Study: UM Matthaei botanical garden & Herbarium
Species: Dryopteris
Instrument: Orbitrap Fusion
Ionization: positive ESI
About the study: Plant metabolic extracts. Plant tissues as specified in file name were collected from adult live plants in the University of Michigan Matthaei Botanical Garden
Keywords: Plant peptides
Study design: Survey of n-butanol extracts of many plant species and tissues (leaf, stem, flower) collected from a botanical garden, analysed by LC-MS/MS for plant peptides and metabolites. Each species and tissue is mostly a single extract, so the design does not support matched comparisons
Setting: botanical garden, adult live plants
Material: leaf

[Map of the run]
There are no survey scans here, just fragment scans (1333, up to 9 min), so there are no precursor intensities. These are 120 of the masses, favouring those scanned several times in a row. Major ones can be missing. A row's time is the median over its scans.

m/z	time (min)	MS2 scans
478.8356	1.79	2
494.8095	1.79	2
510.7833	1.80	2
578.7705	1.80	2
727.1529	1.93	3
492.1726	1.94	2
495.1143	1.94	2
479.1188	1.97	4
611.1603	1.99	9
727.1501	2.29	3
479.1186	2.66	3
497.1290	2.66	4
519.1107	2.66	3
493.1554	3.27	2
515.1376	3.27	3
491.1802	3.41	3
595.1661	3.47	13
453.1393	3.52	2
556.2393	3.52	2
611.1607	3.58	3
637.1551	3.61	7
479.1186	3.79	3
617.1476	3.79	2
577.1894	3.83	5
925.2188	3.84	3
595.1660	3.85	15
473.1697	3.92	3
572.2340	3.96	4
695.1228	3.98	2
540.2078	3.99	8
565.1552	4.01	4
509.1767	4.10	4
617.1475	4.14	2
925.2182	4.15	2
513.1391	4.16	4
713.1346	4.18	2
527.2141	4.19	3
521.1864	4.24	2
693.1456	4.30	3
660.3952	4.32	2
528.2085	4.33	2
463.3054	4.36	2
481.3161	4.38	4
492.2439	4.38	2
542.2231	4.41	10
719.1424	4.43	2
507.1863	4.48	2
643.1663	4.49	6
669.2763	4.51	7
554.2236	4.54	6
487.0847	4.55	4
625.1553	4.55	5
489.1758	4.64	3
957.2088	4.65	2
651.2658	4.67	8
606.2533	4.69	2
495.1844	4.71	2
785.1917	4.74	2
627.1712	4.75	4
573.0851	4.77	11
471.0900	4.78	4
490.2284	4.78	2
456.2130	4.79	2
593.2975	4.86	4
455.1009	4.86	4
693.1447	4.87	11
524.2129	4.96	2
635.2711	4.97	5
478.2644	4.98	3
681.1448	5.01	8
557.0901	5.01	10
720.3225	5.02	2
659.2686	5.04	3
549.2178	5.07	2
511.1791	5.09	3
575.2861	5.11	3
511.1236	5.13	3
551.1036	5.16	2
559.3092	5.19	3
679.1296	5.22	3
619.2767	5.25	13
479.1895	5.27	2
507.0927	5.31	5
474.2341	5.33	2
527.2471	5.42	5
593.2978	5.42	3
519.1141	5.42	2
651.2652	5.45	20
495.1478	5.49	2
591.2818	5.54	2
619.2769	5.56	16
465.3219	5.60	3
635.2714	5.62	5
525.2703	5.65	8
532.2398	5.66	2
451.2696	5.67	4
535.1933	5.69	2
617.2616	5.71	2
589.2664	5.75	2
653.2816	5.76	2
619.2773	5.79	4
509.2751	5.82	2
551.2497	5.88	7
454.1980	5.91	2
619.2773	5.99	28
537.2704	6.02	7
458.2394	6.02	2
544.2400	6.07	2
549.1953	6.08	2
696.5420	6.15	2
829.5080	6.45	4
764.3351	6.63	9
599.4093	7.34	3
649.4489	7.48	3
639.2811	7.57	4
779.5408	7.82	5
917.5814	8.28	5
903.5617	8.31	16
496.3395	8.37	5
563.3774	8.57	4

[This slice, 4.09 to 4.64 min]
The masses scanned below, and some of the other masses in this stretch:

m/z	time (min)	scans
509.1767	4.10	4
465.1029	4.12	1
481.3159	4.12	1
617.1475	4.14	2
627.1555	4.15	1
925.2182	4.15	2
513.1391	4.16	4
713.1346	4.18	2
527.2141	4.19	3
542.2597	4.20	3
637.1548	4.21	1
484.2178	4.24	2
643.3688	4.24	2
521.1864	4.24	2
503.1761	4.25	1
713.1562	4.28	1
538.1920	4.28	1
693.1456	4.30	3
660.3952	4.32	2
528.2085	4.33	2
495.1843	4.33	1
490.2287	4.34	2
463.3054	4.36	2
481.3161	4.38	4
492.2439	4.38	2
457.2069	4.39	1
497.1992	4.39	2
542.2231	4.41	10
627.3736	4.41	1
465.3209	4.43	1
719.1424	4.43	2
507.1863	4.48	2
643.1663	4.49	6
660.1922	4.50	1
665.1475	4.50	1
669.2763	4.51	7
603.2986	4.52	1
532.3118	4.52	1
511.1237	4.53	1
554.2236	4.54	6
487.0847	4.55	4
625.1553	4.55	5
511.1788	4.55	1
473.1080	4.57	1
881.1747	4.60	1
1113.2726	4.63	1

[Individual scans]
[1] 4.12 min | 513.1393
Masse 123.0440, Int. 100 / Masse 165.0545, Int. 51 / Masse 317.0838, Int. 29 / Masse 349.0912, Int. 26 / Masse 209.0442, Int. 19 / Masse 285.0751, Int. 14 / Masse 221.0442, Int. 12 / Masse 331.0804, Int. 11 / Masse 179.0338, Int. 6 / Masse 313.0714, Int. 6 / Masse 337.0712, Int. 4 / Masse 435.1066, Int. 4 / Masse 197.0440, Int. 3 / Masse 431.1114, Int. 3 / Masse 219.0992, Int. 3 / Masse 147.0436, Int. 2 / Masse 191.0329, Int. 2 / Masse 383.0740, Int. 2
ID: Ion C26H25O11+, likely [M+H]+ of C26H24O11; structure open.
Fragment ions:
349.0912 C17H17O8+
337.0712 C19H13O6+
331.0804 C17H15O7+
313.0714 C17H13O6+
285.0751 C16H13O5+
221.0442 C11H9O5+
209.0442 C10H9O5+
179.0338 C9H7O4+
165.0545 C9H9O3+
123.0440 C7H7O2+

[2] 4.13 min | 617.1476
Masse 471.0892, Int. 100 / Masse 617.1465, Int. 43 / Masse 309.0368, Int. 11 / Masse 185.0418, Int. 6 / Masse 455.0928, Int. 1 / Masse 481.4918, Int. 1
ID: Kaempferol-3-O-glucoside-7-O-rhamnoside, CC1OC(Oc2cc(O)c3c(=O)c(OC4OC(CO)C(O)C(O)C4O)c(-c4ccc(O)cc4)oc3c2)C(O)C(O)C1O or a close isomer (C27H30O15, [M+Na]+).
Fragment ions:
617.1465 C27H30NaO15+ (precursor)
471.0892 C21H20NaO11+
309.0368 C15H10NaO6+
185.0418 C6H10NaO5+
Chance of each structure for C27H30O15 [M+Na]+:
Kaempferol-3-O-glucoside-7-O-rhamnoside, CC1OC(Oc2cc(O)c3c(=O)c(OC4OC(CO)C(O)C(O)C4O)c(-c4ccc(O)cc4)oc3c2)C(O)C(O)C1O 0.31
kaempferol 3-O-rhamnoside-7-O-glucoside, CC1OC(Oc2c(-c3ccc(O)cc3)oc3cc(OC4OC(CO)C(O)C(O)C4O)cc(O)c3c2=O)C(O)C(O)C1O 0.11
CC1OC(Oc2cc(O)cc3oc(-c4ccc(O)cc4)c(OC4OC(CO)C(O)C(O)C4O)c(=O)c23)C(O)C(O)C1O 0.03
other 0.55

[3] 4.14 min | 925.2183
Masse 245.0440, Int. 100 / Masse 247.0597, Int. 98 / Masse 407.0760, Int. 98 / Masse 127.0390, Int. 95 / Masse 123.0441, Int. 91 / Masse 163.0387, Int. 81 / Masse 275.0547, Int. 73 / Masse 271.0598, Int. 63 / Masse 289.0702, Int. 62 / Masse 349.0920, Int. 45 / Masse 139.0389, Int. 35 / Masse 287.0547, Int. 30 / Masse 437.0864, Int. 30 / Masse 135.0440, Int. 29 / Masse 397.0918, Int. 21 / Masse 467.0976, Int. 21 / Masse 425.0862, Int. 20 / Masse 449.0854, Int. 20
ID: Ion C47H41O20+, likely [M+H]+ of C47H40O20; structure open. Class: Flavonoids.
Fragment ions:
467.0976 C24H19O10+
449.0854 C24H17O9+
437.0864 C23H17O9+
425.0862 C22H17O9+
407.0760 C22H15O8+
397.0918 C21H17O8+
349.0920 C17H17O8+
289.0702 C15H13O6+
287.0547 C15H11O6+
275.0547 C14H11O6+
271.0598 C15H11O5+
247.0597 C13H11O5+
245.0440 C13H9O5+
163.0387 C9H7O3+
139.0389 C7H7O3+
135.0440 C8H7O2+
127.0390 C6H7O3+
123.0441 C7H7O2+
Chance of each structure for C47H40O20 [M+H]+:
O=C(O)CC1c2c(O)cc(O)c(C3c4c(O)cc(O)c(C5c6c(O)cc(O)cc6OC(c6ccc(O)c(O)c6)C5O)c4OC(c4ccc(O)c(O)c4)C3O)c2OC(c2ccc(O)c(O)c2)C1O (in silico) 0.10
other 0.90

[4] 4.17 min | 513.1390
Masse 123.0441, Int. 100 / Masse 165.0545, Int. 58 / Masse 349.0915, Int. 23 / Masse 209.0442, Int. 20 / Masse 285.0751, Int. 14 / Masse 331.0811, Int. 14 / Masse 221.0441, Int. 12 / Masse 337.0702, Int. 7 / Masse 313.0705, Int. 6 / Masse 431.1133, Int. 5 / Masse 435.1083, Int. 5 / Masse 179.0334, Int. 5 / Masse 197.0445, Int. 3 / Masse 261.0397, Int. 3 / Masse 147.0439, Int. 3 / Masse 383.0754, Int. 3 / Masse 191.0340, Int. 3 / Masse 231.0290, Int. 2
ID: The ion is C26H25O11+.
Fragment ions:
435.1083 C24H19O8+
431.1133 C25H19O7+
349.0915 C17H17O8+
337.0702 C19H13O6+
331.0811 C17H15O7+
313.0705 C17H13O6+
285.0751 C16H13O5+
221.0441 C11H9O5+
209.0442 C10H9O5+
179.0334 C9H7O4+
165.0545 C9H9O3+
123.0441 C7H7O2+

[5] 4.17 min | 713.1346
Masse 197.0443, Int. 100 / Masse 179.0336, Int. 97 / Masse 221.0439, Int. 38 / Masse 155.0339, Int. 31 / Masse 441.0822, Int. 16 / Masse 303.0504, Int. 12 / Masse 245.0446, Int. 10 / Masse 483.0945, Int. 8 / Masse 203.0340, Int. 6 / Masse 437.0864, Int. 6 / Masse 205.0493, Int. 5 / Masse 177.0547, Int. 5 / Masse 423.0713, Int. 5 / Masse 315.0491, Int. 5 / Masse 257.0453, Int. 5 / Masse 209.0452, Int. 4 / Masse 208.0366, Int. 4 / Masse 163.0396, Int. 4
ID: [M+H]+ of C33H28O18; a weak lead is O=C(OC1C(c2c(O)cc(O)c(C(=O)c3ccc(O)cc3)c2O)OC(CO)C(O)C1OC(=O)c1cc(O)c(O)c(O)c1)c1cc(O)c(O)c(O)c1 or something close to it. Class: Organooxygen compounds. A better scan would help confirm this.
Fragment ions:
441.0822 C22H17O10+
437.0864 C23H17O9+
423.0713 C22H15O9+
315.0491 C16H11O7+
303.0504 C15H11O7+
257.0453 C14H9O5+
245.0446 C13H9O5+
221.0439 C11H9O5+
209.0452 C10H9O5+
205.0493 C11H9O4+
203.0340 C11H7O4+
197.0443 C9H9O5+
179.0336 C9H7O4+
177.0547 C10H9O3+
163.0396 C9H7O3+
155.0339 C7H7O4+

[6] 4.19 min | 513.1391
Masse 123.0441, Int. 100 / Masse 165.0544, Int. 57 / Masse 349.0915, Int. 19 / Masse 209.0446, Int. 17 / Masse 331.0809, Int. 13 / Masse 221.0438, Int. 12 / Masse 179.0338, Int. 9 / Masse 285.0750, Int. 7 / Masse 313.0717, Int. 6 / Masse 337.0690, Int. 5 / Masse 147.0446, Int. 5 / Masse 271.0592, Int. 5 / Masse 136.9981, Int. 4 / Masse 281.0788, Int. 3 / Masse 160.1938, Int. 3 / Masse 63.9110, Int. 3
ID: Ion C26H25O11+, likely [M+H]+ of C26H24O11; structure open.
Fragment ions:
349.0915 C17H17O8+
331.0809 C17H15O7+
285.0750 C16H13O5+
271.0592 C15H11O5+
221.0438 C11H9O5+
209.0446 C10H9O5+
179.0338 C9H7O4+
165.0544 C9H9O3+
147.0446 C9H7O2+
123.0441 C7H7O2+

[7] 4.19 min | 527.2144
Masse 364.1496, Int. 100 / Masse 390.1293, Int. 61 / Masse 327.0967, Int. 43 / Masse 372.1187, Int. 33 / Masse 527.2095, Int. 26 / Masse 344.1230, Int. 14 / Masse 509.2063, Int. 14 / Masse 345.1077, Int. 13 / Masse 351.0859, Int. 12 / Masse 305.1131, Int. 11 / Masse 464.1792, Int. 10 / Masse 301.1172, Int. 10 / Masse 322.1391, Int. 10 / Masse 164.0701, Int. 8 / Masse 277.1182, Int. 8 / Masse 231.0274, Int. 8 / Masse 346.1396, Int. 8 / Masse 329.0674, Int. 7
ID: Ion C26H31N4O8+, likely [M+H]+ of C26H30N4O8; structure open.
Fragment ions:
527.2095 C26H31N4O8+ (precursor)
390.1293 C18H20N3O7+
372.1187 C18H18N3O6+
364.1496 C17H22N3O6+
351.0859 C20H15O6+
346.1396 C17H20N3O5+
345.1077 C17H17N2O6+
327.0967 C17H15N2O5+
322.1391 C15H20N3O5+
305.1131 C15H17N2O5+
277.1182 C14H17N2O4+
164.0701 C9H10NO2+

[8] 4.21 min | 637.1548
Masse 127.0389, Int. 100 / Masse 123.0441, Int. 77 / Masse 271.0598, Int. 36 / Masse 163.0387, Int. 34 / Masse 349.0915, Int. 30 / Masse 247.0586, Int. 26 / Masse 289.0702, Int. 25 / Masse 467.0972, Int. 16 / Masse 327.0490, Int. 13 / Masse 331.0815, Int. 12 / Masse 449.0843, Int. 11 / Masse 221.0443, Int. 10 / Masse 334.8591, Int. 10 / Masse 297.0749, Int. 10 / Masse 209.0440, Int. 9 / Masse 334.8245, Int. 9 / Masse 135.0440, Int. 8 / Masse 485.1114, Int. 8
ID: [M+H]+ of C32H28O14, probably O=C(O)CC1c2c(O)cc(O)c(C3c4c(O)cc(O)cc4OC(c4ccc(O)c(O)c4)C3O)c2OC(c2ccc(O)c(O)c2)C1O.
Fragment ions:
467.0972 C24H19O10+
349.0915 C17H17O8+
331.0815 C17H15O7+
327.0490 C17H11O7+
297.0749 C17H13O5+
289.0702 C15H13O6+
271.0598 C15H11O5+
221.0443 C11H9O5+
209.0440 C10H9O5+
163.0387 C9H7O3+
135.0440 C8H7O2+
127.0389 C6H7O3+
123.0441 C7H7O2+
Chance of each structure for C32H28O14 [M+H]+:
O=C(O)CC1c2c(O)cc(O)c(C3c4c(O)cc(O)cc4OC(c4ccc(O)c(O)c4)C3O)c2OC(c2ccc(O)c(O)c2)C1O 0.72
other 0.28

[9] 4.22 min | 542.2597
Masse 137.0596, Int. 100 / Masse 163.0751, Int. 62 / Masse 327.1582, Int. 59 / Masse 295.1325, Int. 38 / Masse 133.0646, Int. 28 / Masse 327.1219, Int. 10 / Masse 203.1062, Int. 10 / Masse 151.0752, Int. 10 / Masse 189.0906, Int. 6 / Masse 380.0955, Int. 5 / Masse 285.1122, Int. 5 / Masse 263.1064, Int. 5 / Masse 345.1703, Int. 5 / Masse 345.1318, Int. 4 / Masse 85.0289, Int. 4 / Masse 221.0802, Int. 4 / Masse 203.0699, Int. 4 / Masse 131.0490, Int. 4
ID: [M+NH4]+ of C26H36O11; a weak lead is Secoisolariciresinol monoglucoside, COc1cc(CC(CO)C(COC2OC(CO)C(O)C(O)C2O)Cc2ccc(O)c(OC)c2)ccc1O or something close to it. Class: Lignan glycosides.
Fragment ions:
345.1703 C20H25O5+
295.1325 C19H19O3+
285.1122 C17H17O4+
263.1064 C18H15O2+
221.0802 C12H13O4+
203.1062 C13H15O2+
189.0906 C12H13O2+
163.0751 C10H11O2+
151.0752 C9H11O2+
137.0596 C8H9O2+
133.0646 C9H9O+
85.0289 C4H5O2+
Chance of each structure for C26H36O11 [M+NH4]+:
Secoisolariciresinol monoglucoside, COc1cc(CC(CO)C(COC2OC(CO)C(O)C(O)C2O)Cc2ccc(O)c(OC)c2)ccc1O 0.41
COc1cc(CC(CO)C(CO)Cc2ccc(OC3OC(CO)C(O)C(O)C3O)c(OC)c2)ccc1O 0.11
other 0.48

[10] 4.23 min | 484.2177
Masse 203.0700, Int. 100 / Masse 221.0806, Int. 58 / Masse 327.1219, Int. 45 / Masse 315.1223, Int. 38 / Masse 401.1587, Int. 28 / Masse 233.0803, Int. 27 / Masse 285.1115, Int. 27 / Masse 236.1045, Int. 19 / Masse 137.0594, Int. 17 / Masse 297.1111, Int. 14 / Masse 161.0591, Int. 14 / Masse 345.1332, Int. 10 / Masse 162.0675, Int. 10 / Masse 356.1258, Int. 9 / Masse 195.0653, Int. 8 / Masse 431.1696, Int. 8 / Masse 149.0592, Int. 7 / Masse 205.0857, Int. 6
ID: Ion C23H34NO10+, likely [M+NH4]+ of C23H30O10; structure open.
Fragment ions:
431.1696 C23H27O8+
401.1587 C22H25O7+
236.1045 C13H16O4+•
233.0803 C13H13O4+
221.0806 C12H13O4+
205.0857 C12H13O3+
203.0700 C12H11O3+
195.0653 C10H11O4+
161.0591 C10H9O2+
149.0592 C9H9O2+
137.0594 C8H9O2+
Chance of each structure for C23H30O10 [M+NH4]+:
COc1cc(C2Oc3c(OC)cc(C(O)C(O)CO)cc3C2CO)ccc1OC(CO)CO (in silico) 0.13
other 0.87

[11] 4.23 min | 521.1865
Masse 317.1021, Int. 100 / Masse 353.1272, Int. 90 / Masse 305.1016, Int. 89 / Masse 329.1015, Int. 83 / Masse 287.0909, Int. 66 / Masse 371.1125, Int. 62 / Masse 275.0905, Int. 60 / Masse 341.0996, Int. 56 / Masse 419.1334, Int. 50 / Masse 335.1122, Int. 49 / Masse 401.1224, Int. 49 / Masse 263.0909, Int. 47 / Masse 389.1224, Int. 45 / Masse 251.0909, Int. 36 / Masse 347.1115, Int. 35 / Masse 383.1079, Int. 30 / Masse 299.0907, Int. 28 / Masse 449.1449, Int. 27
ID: The ion is C22H33O14+.

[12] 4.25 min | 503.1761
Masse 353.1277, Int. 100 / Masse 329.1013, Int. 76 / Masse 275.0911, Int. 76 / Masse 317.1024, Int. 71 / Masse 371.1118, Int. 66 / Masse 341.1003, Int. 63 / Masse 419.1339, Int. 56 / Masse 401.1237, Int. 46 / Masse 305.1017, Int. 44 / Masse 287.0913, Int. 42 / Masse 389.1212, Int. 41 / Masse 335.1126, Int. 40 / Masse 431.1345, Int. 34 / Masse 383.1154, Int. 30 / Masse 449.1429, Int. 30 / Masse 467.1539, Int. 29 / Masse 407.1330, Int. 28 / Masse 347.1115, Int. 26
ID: Tentative composition C22H31O13+.
Fragment ions:
467.1539 C22H27O11+
449.1429 C22H25O10+
431.1345 C22H23O9+
419.1339 C21H23O9+
407.1330 C20H23O9+
401.1237 C21H21O8+
371.1118 C20H19O7+
335.1126 C17H19O7+
305.1017 C16H17O6+
275.0911 C15H15O5+

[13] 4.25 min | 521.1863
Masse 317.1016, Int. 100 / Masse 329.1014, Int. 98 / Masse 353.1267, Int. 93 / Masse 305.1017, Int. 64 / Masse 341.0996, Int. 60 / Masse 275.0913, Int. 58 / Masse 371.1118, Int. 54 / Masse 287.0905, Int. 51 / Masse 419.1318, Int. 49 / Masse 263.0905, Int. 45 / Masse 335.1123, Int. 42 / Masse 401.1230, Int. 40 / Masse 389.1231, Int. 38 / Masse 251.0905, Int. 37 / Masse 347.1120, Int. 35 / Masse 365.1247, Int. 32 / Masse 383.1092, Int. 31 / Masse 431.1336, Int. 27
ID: The ion is C22H33O14+.

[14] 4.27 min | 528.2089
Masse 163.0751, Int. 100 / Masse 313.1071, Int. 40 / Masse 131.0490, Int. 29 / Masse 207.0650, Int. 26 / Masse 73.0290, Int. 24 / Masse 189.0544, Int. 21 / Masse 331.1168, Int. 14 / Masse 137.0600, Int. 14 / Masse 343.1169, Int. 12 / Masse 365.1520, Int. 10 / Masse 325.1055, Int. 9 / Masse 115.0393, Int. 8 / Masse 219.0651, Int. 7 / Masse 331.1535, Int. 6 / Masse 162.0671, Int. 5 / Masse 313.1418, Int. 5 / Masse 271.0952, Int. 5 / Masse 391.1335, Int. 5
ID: Ion C24H34NO12+, likely [M+NH4]+ of C24H30O12; structure open.
Fragment ions:
331.1535 C19H23O5+
331.1168 C18H19O6+
219.0651 C12H11O4+
207.0650 C11H11O4+
189.0544 C11H9O3+
163.0751 C10H11O2+
137.0600 C8H9O2+
131.0490 C9H7O+
115.0393 C5H7O3+
73.0290 C3H5O2+

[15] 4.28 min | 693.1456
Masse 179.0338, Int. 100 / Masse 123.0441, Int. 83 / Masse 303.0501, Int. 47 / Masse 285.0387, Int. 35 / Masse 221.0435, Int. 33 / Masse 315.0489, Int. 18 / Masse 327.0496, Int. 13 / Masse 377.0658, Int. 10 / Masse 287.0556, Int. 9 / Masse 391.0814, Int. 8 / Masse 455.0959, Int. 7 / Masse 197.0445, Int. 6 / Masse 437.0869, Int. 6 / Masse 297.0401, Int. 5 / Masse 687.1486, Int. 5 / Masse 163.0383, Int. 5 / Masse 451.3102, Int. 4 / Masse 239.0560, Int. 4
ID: Ion C34H29O16+, likely [M+H]+ of C34H28O16; structure open.
Fragment ions:
455.0959 C23H19O10+
437.0869 C23H17O9+
391.0814 C22H15O7+
377.0658 C21H13O7+
327.0496 C17H11O7+
303.0501 C15H11O7+
297.0401 C16H9O6+
287.0556 C15H11O6+
285.0387 C15H9O6+
239.0560 C11H11O6+
221.0435 C11H9O5+
197.0445 C9H9O5+
179.0338 C9H7O4+
163.0383 C9H7O3+
123.0441 C7H7O2+

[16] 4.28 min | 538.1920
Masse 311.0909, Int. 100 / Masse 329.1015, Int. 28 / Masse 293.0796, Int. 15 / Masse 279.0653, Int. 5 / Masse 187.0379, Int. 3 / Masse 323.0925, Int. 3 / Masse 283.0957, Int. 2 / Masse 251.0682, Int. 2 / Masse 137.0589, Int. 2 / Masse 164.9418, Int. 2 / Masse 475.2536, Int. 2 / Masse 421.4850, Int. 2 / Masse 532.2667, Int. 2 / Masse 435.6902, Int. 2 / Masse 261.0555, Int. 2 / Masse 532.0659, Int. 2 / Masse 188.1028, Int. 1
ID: Tentative composition C25H32NO12+.
Fragment ions:
329.1015 C18H17O6+
311.0909 C18H15O5+
279.0653 C17H11O4+

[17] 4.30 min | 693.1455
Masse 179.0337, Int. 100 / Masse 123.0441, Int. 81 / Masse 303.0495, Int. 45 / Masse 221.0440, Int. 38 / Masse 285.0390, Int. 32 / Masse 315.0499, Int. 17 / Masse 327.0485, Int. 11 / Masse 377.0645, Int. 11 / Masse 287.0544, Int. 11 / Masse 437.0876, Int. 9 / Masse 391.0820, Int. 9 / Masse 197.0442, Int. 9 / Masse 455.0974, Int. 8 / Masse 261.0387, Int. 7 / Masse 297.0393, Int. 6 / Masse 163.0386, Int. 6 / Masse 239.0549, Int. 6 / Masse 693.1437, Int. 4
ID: Ion C34H29O16+, likely [M+H]+ of C34H28O16; structure open.
Fragment ions:
693.1437 C34H29O16+ (precursor)
455.0974 C23H19O10+
437.0876 C23H17O9+
391.0820 C22H15O7+
377.0645 C21H13O7+
315.0499 C16H11O7+
303.0495 C15H11O7+
297.0393 C16H9O6+
287.0544 C15H11O6+
285.0390 C15H9O6+
261.0387 C13H9O6+
239.0549 C11H11O6+
221.0440 C11H9O5+
197.0442 C9H9O5+
179.0337 C9H7O4+
163.0386 C9H7O3+
123.0441 C7H7O2+

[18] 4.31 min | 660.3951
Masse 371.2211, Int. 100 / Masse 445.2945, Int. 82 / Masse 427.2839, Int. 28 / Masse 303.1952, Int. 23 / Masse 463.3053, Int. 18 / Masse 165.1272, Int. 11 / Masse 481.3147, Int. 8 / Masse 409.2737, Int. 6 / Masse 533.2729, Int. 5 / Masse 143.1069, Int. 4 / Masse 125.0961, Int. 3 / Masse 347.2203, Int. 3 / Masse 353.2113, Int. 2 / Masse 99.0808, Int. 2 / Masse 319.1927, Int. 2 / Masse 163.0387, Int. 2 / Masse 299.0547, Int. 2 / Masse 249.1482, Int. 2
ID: The ion is C33H58NO12+. Much of the strong signal is not assigned to this ion.

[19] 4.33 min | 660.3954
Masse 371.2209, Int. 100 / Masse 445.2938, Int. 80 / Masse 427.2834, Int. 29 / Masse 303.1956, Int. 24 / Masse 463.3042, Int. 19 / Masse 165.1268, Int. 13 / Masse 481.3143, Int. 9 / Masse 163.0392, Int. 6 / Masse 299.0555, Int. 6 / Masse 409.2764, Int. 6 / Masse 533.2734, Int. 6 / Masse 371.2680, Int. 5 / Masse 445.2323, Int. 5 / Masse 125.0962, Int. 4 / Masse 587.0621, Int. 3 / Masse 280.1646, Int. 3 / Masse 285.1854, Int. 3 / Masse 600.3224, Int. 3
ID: The ion is C33H58NO12+. Much of the strong signal is not assigned to this ion.

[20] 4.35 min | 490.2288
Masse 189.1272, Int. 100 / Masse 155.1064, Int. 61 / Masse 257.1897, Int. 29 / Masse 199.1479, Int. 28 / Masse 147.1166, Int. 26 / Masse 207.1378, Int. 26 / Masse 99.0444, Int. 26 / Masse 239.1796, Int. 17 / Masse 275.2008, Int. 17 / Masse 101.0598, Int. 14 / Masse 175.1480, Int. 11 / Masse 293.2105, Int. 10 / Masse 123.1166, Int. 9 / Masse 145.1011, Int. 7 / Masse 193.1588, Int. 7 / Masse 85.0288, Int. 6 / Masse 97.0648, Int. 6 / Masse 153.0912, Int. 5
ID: Ion C22H36NO11+, likely [M+NH4]+ of C22H32O11; structure open. A better scan would help confirm this.
Fragment ions:
293.2105 C18H29O3+
275.2008 C18H27O2+
257.1897 C18H25O+
239.1796 C18H23+
207.1378 C13H19O2+
199.1479 C15H19+
193.1588 C13H21O+
189.1272 C13H17O+
175.1480 C13H19+
155.1064 C9H15O2+
153.0912 C9H13O2+
147.1166 C11H15+
145.1011 C11H13+
123.1166 C9H15+
101.0598 C5H9O2+
99.0444 C5H7O2+
97.0648 C6H9O+
85.0288 C4H5O2+

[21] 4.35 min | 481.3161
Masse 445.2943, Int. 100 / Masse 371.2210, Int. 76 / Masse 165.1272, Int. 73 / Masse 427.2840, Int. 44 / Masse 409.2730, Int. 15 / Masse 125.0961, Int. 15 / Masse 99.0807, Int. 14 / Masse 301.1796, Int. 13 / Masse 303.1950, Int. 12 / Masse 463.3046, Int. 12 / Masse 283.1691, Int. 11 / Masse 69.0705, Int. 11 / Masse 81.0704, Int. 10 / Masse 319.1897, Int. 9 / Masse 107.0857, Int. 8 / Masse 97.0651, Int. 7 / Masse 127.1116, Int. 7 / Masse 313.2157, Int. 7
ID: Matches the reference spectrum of Ecdysterone. Formula C27H44O7, ion [M+H]+, structure CC(C)(O)CCC(O)C(C)(O)C1CCC2(O)C3=CC(=O)C4CC(O)C(O)CC4(C)C3CCC12C. The isomer CC(C)(O)CCC(O)C(C)(O)C1CCC2(O)C3=C(CCC12C)C1(C)CC(O)C(O)CC1C(=O)C3 fits about as well.
Fragment ions:
463.3046 C27H43O6+
445.2943 C27H41O5+
427.2840 C27H39O4+
409.2730 C27H37O3+
319.1897 C19H27O4+
303.1950 C19H27O3+
165.1272 C11H17O+
127.1116 C8H15O+
125.0961 C8H13O+
107.0857 C8H11+
99.0807 C6H11O+
97.0651 C6H9O+
81.0704 C6H9+
69.0705 C5H9+

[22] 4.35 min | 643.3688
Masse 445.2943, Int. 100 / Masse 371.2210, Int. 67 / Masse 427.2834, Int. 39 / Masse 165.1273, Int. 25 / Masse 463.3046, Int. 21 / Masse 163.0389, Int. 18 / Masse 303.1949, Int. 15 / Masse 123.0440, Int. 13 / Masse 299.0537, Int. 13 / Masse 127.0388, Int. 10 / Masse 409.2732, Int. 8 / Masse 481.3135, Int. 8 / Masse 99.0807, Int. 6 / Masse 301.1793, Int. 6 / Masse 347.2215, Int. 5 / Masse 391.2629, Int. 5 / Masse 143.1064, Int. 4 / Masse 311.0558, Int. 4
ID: Ion C33H55O12+, likely [M+H]+ of C33H54O12; structure open. Class: Steroids and steroid derivatives.
Fragment ions:
463.3046 C27H43O6+
445.2943 C27H41O5+
347.2215 C21H31O4+
311.0558 C17H11O6+
303.1949 C19H27O3+
301.1793 C19H25O3+
165.1273 C11H17O+
163.0389 C9H7O3+
143.1064 C8H15O2+
127.0388 C6H7O3+
123.0440 C7H7O2+
99.0807 C6H11O+
Chance of each structure for C33H54O12 [M+H]+:
CC(C)(CCC(O)C(C)(O)C1CCC2(O)C3=CC(=O)C4CC(O)C(O)CC4(C)C3CCC12C)OC1OC(CO)C(O)C(O)C1O 0.12
CC(C)(O)CCC(OC1OC(CO)C(O)C(O)C1O)C(C)(O)C1CCC2(O)C3=CC(=O)C4CC(O)C(O)CC4(C)C3CCC12C 0.05
CC(C)(O)CCC(O)C(C)(OC1OC(CO)C(O)C(O)C1O)C1CCC2(O)C3=CC(=O)C4CC(O)C(O)CC4(C)C3CCC12C 0.04
other 0.79

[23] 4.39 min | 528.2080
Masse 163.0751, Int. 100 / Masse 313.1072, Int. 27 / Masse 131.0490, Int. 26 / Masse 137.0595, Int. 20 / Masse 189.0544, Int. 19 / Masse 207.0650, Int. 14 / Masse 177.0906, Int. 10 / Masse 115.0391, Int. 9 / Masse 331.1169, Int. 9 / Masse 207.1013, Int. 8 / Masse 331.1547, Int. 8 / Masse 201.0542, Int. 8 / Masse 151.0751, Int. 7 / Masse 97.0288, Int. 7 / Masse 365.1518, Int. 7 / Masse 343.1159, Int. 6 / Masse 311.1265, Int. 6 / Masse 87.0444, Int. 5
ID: Ion C24H34NO12+, likely [M+NH4]+ of C24H30O12; structure open.
Fragment ions:
331.1547 C19H23O5+
331.1169 C18H19O6+
207.1013 C12H15O3+
207.0650 C11H11O4+
201.0542 C12H9O3+
189.0544 C11H9O3+
177.0906 C11H13O2+
163.0751 C10H11O2+
151.0751 C9H11O2+
137.0595 C8H9O2+
131.0490 C9H7O+
115.0391 C5H7O3+
97.0288 C5H5O2+
87.0444 C4H7O2+

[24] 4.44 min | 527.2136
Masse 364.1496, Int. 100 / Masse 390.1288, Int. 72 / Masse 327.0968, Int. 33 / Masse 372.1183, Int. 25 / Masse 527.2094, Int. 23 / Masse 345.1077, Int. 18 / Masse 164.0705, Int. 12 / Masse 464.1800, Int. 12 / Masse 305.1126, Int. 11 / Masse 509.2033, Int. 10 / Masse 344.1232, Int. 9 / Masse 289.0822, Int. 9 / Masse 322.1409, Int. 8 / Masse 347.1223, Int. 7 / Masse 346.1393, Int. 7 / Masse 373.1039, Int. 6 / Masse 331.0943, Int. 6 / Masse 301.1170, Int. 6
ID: Ion C26H31N4O8+, likely [M+H]+ of C26H30N4O8; structure open.
Fragment ions:
527.2094 C26H31N4O8+ (precursor)
509.2033 C26H29N4O7+
390.1288 C18H20N3O7+
373.1039 C18H17N2O7+
372.1183 C18H18N3O6+
364.1496 C17H22N3O6+
346.1393 C17H20N3O5+
345.1077 C17H17N2O6+
344.1232 C17H18N3O5+
327.0968 C17H15N2O5+
305.1126 C15H17N2O5+
289.0822 C14H13N2O5+
164.0705 C9H10NO2+

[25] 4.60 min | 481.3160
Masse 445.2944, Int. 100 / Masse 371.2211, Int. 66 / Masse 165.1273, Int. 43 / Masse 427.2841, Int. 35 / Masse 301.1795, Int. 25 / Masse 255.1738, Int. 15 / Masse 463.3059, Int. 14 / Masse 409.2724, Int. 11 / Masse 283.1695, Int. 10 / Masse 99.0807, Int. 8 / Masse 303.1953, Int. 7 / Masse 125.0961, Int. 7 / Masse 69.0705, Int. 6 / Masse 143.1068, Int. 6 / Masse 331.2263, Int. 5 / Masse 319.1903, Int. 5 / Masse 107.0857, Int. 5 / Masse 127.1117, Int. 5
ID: Ecdysterone, C27H44O7, [M+H]+, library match (level 2). SMILES C1CC2C(=CC(=O)C3CC(O)C(O)CC32C)C2(O)CCC(C(C)(O)C(O)CCC(C)(C)O)C12C Could also be CC(C)(O)CCC(O)C(C)(O)C1CCC2(O)C3=C(CCC12C)C1(C)CC(O)C(O)CC1C(=O)C3.
Fragment ions:
463.3059 C27H43O6+
445.2944 C27H41O5+
427.2841 C27H39O4+
331.2263 C21H31O3+
319.1903 C19H27O4+
303.1953 C19H27O3+
165.1273 C11H17O+
143.1068 C8H15O2+
127.1117 C8H15O+
125.0961 C8H13O+
107.0857 C8H11+
99.0807 C6H11O+
69.0705 C5H9+

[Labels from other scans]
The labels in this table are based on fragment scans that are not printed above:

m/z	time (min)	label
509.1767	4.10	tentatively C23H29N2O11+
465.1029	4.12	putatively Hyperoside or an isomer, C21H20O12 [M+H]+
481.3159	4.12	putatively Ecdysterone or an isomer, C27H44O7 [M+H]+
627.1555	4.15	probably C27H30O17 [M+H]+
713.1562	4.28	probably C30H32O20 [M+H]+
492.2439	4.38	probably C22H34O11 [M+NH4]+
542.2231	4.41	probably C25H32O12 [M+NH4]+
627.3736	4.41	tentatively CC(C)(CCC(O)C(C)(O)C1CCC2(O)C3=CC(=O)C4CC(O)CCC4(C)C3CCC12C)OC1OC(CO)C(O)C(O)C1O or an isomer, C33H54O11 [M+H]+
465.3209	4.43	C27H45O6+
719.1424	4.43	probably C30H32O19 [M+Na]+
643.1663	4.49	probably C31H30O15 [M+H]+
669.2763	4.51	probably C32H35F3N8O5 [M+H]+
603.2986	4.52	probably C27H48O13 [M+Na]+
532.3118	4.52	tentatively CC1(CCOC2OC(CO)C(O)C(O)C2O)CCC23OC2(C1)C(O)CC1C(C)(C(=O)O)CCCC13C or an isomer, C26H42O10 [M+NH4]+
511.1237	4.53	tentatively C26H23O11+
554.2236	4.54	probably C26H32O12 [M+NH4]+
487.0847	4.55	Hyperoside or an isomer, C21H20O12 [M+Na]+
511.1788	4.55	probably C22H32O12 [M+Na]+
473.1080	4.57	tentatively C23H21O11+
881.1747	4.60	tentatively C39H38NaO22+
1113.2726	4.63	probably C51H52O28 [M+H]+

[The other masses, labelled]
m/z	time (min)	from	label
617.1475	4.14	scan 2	Kaempferol-3-O-glucoside-7-O-rhamnoside or an isomer, C27H30O15 [M+Na]+
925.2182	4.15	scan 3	probably C47H40O20 [M+H]+
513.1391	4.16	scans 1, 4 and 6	probably C26H24O11 [M+H]+
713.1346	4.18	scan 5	tentatively O=C(OC1C(c2c(O)cc(O)c(C(=O)c3ccc(O)cc3)c2O)OC(CO)C(O)C1OC(=O)c1cc(O)c(O)c(O)c1)c1cc(O)c(O)c(O)c1 or an isomer, C33H28O18 [M+H]+
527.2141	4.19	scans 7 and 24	probably C26H30N4O8 [M+H]+
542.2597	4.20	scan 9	tentatively Secoisolariciresinol monoglucoside or an isomer, C26H36O11 [M+NH4]+
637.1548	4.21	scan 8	likely O=C(O)CC1c2c(O)cc(O)c(C3c4c(O)cc(O)cc4OC(c4ccc(O)c(O)c4)C3O)c2OC(c2ccc(O)c(O)c2)C1O, C32H28O14 [M+H]+
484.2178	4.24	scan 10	probably C23H30O10 [M+NH4]+
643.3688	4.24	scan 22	probably C33H54O12 [M+H]+
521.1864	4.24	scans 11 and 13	probably C22H33O14+
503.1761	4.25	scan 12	tentatively C22H31O13+
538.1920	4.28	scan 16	tentatively C25H32NO12+
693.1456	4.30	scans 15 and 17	probably C34H28O16 [M+H]+
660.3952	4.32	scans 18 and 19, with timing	probably [M+NH4]+ of the molecule that gives 643.3688 (C33H54O12)
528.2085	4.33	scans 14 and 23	probably C24H30O12 [M+NH4]+
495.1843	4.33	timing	probably [M+Na]+ of the molecule that gives 490.2287 (C22H32O11)
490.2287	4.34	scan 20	probably C22H32O11 [M+NH4]+
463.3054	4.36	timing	probably [M+H-H2O]+ of the molecule that gives 481.3161 (putatively Ecdysterone or an isomer)
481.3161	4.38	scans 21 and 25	putatively Ecdysterone or an isomer, C27H44O7 [M+H]+
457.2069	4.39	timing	probably [M+H-H2O]+ of the molecule that gives 492.2439 (C22H34O11)
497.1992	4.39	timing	probably [M+Na]+ of the molecule that gives 492.2439 (C22H34O11)
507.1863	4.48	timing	probably [M+H-H2O]+ of the molecule that gives 542.2231 (C25H32O12)
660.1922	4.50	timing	probably [M+NH4]+ of the molecule that gives 643.1663 (C31H30O15)
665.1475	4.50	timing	probably [M+Na]+ of the molecule that gives 643.1663 (C31H30O15)
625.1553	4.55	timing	probably [M+H-H2O]+ of the molecule that gives 643.1663 (C31H30O15)

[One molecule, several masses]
- At 4.24 min, 2 masses probably come from one molecule, C33H54O12: 643.3688 [M+H]+ and 660.3952 [M+NH4]+.
- At 4.34 min, 2 masses probably come from one molecule, C22H32O11: 490.2287 [M+NH4]+ and 495.1843 [M+Na]+.
- At 4.38 min, 2 masses probably come from one molecule, putatively Ecdysterone or an isomer (C27H44O7): 481.3161 [M+H]+ and 463.3054 [M+H-H2O]+.
- At 4.38 min, 3 masses probably come from one molecule, C22H34O11: 492.2439 [M+NH4]+, 497.1992 [M+Na]+ and 457.2069 [M+H-H2O]+.
- At 4.41 min, 2 masses probably come from one molecule, C25H32O12: 542.2231 [M+NH4]+ and 507.1863 [M+H-H2O]+.
- At 4.49 min, 4 masses probably come from one molecule, C31H30O15: 643.1663 [M+H]+, 665.1475 [M+Na]+, 660.1922 [M+NH4]+ and 625.1553 [M+H-H2O]+.